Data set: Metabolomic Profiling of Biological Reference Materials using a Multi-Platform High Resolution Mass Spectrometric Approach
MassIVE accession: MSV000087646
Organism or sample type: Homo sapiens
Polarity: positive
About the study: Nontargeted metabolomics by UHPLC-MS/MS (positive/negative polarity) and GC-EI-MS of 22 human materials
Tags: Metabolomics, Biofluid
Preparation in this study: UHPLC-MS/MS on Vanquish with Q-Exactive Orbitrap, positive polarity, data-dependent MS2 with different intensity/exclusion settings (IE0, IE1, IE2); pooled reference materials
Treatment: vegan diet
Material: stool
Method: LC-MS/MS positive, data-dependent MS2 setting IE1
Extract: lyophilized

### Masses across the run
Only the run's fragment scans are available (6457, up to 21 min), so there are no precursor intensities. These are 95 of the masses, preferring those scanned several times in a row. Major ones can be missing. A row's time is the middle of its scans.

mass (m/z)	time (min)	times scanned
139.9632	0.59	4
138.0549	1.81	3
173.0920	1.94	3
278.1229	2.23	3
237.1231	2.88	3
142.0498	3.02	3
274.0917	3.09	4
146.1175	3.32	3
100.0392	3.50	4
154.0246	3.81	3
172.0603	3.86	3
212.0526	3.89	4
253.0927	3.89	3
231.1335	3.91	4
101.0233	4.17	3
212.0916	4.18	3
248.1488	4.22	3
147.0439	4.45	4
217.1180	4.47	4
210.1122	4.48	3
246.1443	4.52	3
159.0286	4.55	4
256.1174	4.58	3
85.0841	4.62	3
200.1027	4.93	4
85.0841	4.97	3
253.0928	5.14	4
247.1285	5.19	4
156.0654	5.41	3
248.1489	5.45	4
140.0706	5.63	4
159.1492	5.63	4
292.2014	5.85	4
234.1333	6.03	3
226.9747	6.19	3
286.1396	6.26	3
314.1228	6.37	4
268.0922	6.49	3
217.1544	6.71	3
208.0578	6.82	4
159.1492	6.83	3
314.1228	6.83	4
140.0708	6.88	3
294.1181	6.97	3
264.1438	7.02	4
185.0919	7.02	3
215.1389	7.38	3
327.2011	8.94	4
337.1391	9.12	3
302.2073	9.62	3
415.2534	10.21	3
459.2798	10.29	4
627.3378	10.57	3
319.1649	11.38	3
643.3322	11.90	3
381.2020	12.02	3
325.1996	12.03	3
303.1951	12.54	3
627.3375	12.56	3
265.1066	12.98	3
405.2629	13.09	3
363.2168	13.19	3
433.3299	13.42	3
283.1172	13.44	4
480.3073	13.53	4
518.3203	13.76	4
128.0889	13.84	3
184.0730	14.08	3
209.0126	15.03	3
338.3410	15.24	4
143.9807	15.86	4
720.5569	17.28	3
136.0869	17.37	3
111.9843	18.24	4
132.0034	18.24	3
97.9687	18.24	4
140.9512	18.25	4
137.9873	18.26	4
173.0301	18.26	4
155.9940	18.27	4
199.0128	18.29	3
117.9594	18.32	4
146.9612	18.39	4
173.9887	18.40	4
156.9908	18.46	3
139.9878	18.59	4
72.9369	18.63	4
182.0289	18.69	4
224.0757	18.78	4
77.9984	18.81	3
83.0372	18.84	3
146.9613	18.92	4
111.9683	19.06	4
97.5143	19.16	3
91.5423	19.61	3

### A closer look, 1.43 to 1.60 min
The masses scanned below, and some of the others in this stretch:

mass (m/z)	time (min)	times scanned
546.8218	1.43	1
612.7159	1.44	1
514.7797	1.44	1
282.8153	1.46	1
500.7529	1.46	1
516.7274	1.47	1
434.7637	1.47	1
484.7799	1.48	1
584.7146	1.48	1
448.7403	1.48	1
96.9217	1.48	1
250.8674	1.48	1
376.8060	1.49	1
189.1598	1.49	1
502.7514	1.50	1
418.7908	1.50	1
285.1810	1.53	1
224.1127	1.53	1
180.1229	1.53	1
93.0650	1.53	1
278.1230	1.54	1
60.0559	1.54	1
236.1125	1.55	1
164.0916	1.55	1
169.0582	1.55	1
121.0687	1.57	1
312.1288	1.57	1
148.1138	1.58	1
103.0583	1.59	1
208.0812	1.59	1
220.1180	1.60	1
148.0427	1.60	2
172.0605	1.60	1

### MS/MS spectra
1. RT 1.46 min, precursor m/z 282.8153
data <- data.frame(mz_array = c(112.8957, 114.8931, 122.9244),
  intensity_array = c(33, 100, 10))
Reads as inorganic or metal-containing ion. (p = 0.80)

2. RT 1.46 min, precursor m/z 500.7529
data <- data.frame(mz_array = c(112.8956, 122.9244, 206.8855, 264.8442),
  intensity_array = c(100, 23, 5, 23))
Reads as inorganic or metal-containing ion. (p = 0.80)

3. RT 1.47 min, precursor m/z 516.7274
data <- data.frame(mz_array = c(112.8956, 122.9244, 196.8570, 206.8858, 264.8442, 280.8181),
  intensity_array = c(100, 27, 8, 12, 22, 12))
Reads as inorganic or metal-containing ion. (p = 0.80)

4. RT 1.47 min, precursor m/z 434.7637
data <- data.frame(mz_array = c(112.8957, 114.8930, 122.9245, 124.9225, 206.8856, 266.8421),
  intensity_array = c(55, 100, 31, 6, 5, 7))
Reads as inorganic or metal-containing ion. (p = 0.80)

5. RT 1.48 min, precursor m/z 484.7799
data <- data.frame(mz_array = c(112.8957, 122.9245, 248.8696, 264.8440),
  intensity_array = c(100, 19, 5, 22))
Reads as inorganic or metal-containing ion. (p = 0.80)

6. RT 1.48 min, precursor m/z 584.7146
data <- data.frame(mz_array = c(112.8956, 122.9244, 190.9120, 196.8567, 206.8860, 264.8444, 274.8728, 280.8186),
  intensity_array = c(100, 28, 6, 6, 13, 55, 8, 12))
Reads as inorganic or metal-containing ion. (p = 0.80)

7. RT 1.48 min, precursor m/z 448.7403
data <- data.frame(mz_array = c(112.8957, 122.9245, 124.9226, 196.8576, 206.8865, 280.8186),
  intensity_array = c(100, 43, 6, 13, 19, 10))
Reads as inorganic or metal-containing ion. (p = 0.80)

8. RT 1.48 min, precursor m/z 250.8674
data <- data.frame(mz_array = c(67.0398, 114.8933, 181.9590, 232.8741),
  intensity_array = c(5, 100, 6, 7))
Reads as inorganic or metal-containing ion. (p = 0.65)

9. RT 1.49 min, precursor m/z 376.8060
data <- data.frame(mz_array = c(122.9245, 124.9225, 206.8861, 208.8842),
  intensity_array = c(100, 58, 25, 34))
Reads as inorganic or metal-containing ion. (p = 0.80)

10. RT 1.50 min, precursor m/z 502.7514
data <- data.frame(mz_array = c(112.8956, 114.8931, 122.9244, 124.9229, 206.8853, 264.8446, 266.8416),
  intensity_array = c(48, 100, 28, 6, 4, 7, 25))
Reads as inorganic or metal-containing ion. (p = 0.80)

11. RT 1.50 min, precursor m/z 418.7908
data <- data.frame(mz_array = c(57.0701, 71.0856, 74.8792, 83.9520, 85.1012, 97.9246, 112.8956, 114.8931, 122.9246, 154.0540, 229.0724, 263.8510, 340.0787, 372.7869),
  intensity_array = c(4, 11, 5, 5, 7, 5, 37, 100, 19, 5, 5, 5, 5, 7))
Reads as inorganic or metal-containing ion. (p = 0.80)

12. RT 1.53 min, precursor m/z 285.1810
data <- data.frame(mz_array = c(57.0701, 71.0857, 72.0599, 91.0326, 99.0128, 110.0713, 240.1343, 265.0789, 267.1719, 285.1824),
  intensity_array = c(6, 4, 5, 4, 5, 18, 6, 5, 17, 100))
Tentative composition C14H25N2O4+. A better scan would help confirm this.

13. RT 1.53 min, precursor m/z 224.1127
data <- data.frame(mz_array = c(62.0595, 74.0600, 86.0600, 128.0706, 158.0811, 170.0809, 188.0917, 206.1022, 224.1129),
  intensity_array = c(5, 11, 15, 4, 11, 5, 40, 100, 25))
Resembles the [M+H]+ spectrum of a known compound (CC(NC(C=O)C(O)C(O)C(O)CO)C(O)O, m/z 254.1234); the precursor differs by -CH2O. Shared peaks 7, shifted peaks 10. Formula C8H17NO6, [M+H]+.
Peak assignments: 62.0595 C2H8NO+; 74.0600 C3H8NO+; 86.0600 C4H8NO+; 128.0706 C6H10NO2+; 158.0811 C7H12NO3+; 170.0809 C8H12NO3+ (loss of 3 H2O); 188.0917 C8H14NO4+ (loss of 2 H2O); 206.1022 C8H16NO5+ (loss of H2O); 224.1129 C8H18NO6+ (precursor)

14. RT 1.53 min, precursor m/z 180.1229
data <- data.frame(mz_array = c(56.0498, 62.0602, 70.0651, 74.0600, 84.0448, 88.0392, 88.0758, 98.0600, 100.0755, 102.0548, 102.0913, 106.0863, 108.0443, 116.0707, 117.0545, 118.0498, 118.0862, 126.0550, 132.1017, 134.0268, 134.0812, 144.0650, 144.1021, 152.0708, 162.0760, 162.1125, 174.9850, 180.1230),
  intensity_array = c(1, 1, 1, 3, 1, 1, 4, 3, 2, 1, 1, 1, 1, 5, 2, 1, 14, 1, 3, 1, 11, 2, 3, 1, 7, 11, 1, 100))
Likely formula C7H17NO4 ([M+H]+, ion C7H18NO4+). (p = 0.97).
Peak assignments: 56.0498 C3H6N+; 62.0602 C2H8NO+; 70.0651 C4H8N+; 74.0600 C3H8NO+; 84.0448 C4H6NO+; 88.0392 C3H6NO2+; 88.0758 C4H10NO+ (loss of C3H8O3); 98.0600 C5H8NO+; 100.0755 C5H10NO+; 102.0548 C4H8NO2+; 102.0913 C5H12NO+ (loss of C2H6O3); 106.0863 C4H12NO2+ (loss of C3H6O2); 116.0707 C5H10NO2+; 117.0545 C5H9O3+; 118.0498 C4H8NO3+; 118.0862 C5H12NO2+ (loss of C2H6O2); 132.1017 C6H14NO2+ (loss of CH4O2); 134.0812 C5H12NO3+ (loss of C2H6O); 144.1021 C7H14NO2+ (loss of 2 H2O); 162.1125 C7H16NO3+ (loss of H2O); 180.1230 C7H18NO4+ (precursor)
Structure candidates for C7H17NO4 [M+H]+, most likely first: 3-[bis(2-hydroxyethyl)amino]propane-1,2-diol, OCCN(CCO)CC(O)CO: 0.28; 2-[bis(2-hydroxyethyl)amino]propane-1,3-diol, OCCN(CCO)C(CO)CO: 0.05; OCCCNCC(O)C(O)CO: 0.04; CC(C(O)O)N(CCO)CCO (in silico): 0.03; other: 0.60

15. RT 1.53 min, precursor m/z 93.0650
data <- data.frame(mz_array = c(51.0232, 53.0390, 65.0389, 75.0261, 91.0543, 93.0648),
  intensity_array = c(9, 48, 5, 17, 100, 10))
Not annotated.

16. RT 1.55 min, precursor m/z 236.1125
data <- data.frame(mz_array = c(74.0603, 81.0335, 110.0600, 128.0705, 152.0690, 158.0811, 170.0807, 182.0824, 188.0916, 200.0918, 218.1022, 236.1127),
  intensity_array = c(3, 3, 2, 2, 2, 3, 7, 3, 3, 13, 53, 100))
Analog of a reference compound (O=CC(NCC(O)CO)C(O)C(O)C(O)CO); mass difference -18.0106, -H2O. (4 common, 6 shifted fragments) Ion formula C9H18NO6+. Likely change: water lost: an anhydro form, or an in-source dehydration ion of the same compound. The scaffold is a hypothesis.
Peak assignments: 74.0603 C3H8NO+; 81.0335 C5H5O+; 110.0600 C6H8NO+; 128.0705 C6H10NO2+; 158.0811 C7H12NO3+ (loss of C2H6O3); 170.0807 C8H12NO3+; 188.0916 C8H14NO4+ (loss of CH4O2); 200.0918 C9H14NO4+ (loss of 2 H2O); 218.1022 C9H16NO5+ (loss of H2O); 236.1127 C9H18NO6+ (precursor)

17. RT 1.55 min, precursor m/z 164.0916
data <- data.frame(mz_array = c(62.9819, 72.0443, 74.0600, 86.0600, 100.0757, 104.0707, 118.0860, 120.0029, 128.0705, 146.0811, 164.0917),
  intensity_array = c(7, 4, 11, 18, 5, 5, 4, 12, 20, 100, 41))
Likely formula C6H13NO4 ([M+H]+, ion C6H14NO4+). (p = 0.91).
Peak assignments: 72.0443 C3H6NO+ (loss of C3H8O3); 74.0600 C3H8NO+ (loss of C3H6O3); 86.0600 C4H8NO+ (loss of C2H6O3); 100.0757 C5H10NO+ (loss of CH2O2 + H2O); 104.0707 C4H10NO2+ (loss of C2H4O2); 118.0860 C5H12NO2+ (loss of CH2O2); 128.0705 C6H10NO2+ (loss of 2 H2O); 146.0811 C6H12NO3+ (loss of H2O); 164.0917 C6H14NO4+ (precursor)

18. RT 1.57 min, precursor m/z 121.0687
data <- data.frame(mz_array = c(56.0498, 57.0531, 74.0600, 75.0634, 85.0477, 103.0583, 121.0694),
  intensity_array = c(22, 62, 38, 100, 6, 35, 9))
Composition C4H10NO3+; not identified further. The selected precursor is its M+1 isotope peak.

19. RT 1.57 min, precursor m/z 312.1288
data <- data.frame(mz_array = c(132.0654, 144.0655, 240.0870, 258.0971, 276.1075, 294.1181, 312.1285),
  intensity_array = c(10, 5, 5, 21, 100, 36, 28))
Likely formula C11H21NO9 ([M+H]+, ion C11H22NO9+). (p = 0.97).
Peak assignments: 132.0654 C5H10NO3+; 144.0655 C6H10NO3+; 240.0870 C11H14NO5+; 258.0971 C11H16NO6+ (loss of 3 H2O); 276.1075 C11H18NO7+ (loss of 2 H2O); 294.1181 C11H20NO8+ (loss of H2O); 312.1285 C11H22NO9+ (precursor)

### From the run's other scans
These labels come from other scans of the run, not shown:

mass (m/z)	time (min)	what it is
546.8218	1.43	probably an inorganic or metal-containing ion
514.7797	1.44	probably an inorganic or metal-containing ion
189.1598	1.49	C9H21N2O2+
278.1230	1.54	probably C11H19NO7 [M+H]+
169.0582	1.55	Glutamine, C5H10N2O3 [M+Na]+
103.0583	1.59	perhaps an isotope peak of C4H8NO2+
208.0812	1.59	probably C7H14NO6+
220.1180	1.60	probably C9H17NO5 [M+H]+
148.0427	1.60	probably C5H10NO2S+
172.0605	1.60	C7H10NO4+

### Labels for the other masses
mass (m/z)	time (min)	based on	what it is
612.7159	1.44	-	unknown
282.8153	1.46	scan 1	probably an inorganic or metal-containing ion
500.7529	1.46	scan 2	probably an inorganic or metal-containing ion
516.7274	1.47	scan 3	probably an inorganic or metal-containing ion
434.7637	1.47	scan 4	probably an inorganic or metal-containing ion
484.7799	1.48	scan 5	probably an inorganic or metal-containing ion
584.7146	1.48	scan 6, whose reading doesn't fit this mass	unknown
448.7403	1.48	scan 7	probably an inorganic or metal-containing ion
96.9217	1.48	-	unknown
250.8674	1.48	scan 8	probably an inorganic or metal-containing ion
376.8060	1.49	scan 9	probably an inorganic or metal-containing ion
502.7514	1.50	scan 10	probably an inorganic or metal-containing ion
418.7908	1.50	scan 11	probably an inorganic or metal-containing ion
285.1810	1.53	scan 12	tentatively C14H25N2O4+
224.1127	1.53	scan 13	probably C8H17NO6 [M+H]+
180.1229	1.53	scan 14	probably C7H17NO4 [M+H]+
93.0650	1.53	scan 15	unknown
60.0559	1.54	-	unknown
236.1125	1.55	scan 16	C9H18NO6+
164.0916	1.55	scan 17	probably C6H13NO4 [M+H]+
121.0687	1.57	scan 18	perhaps an isotope peak of C4H10NO3+
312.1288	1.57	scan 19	probably C11H21NO9 [M+H]+
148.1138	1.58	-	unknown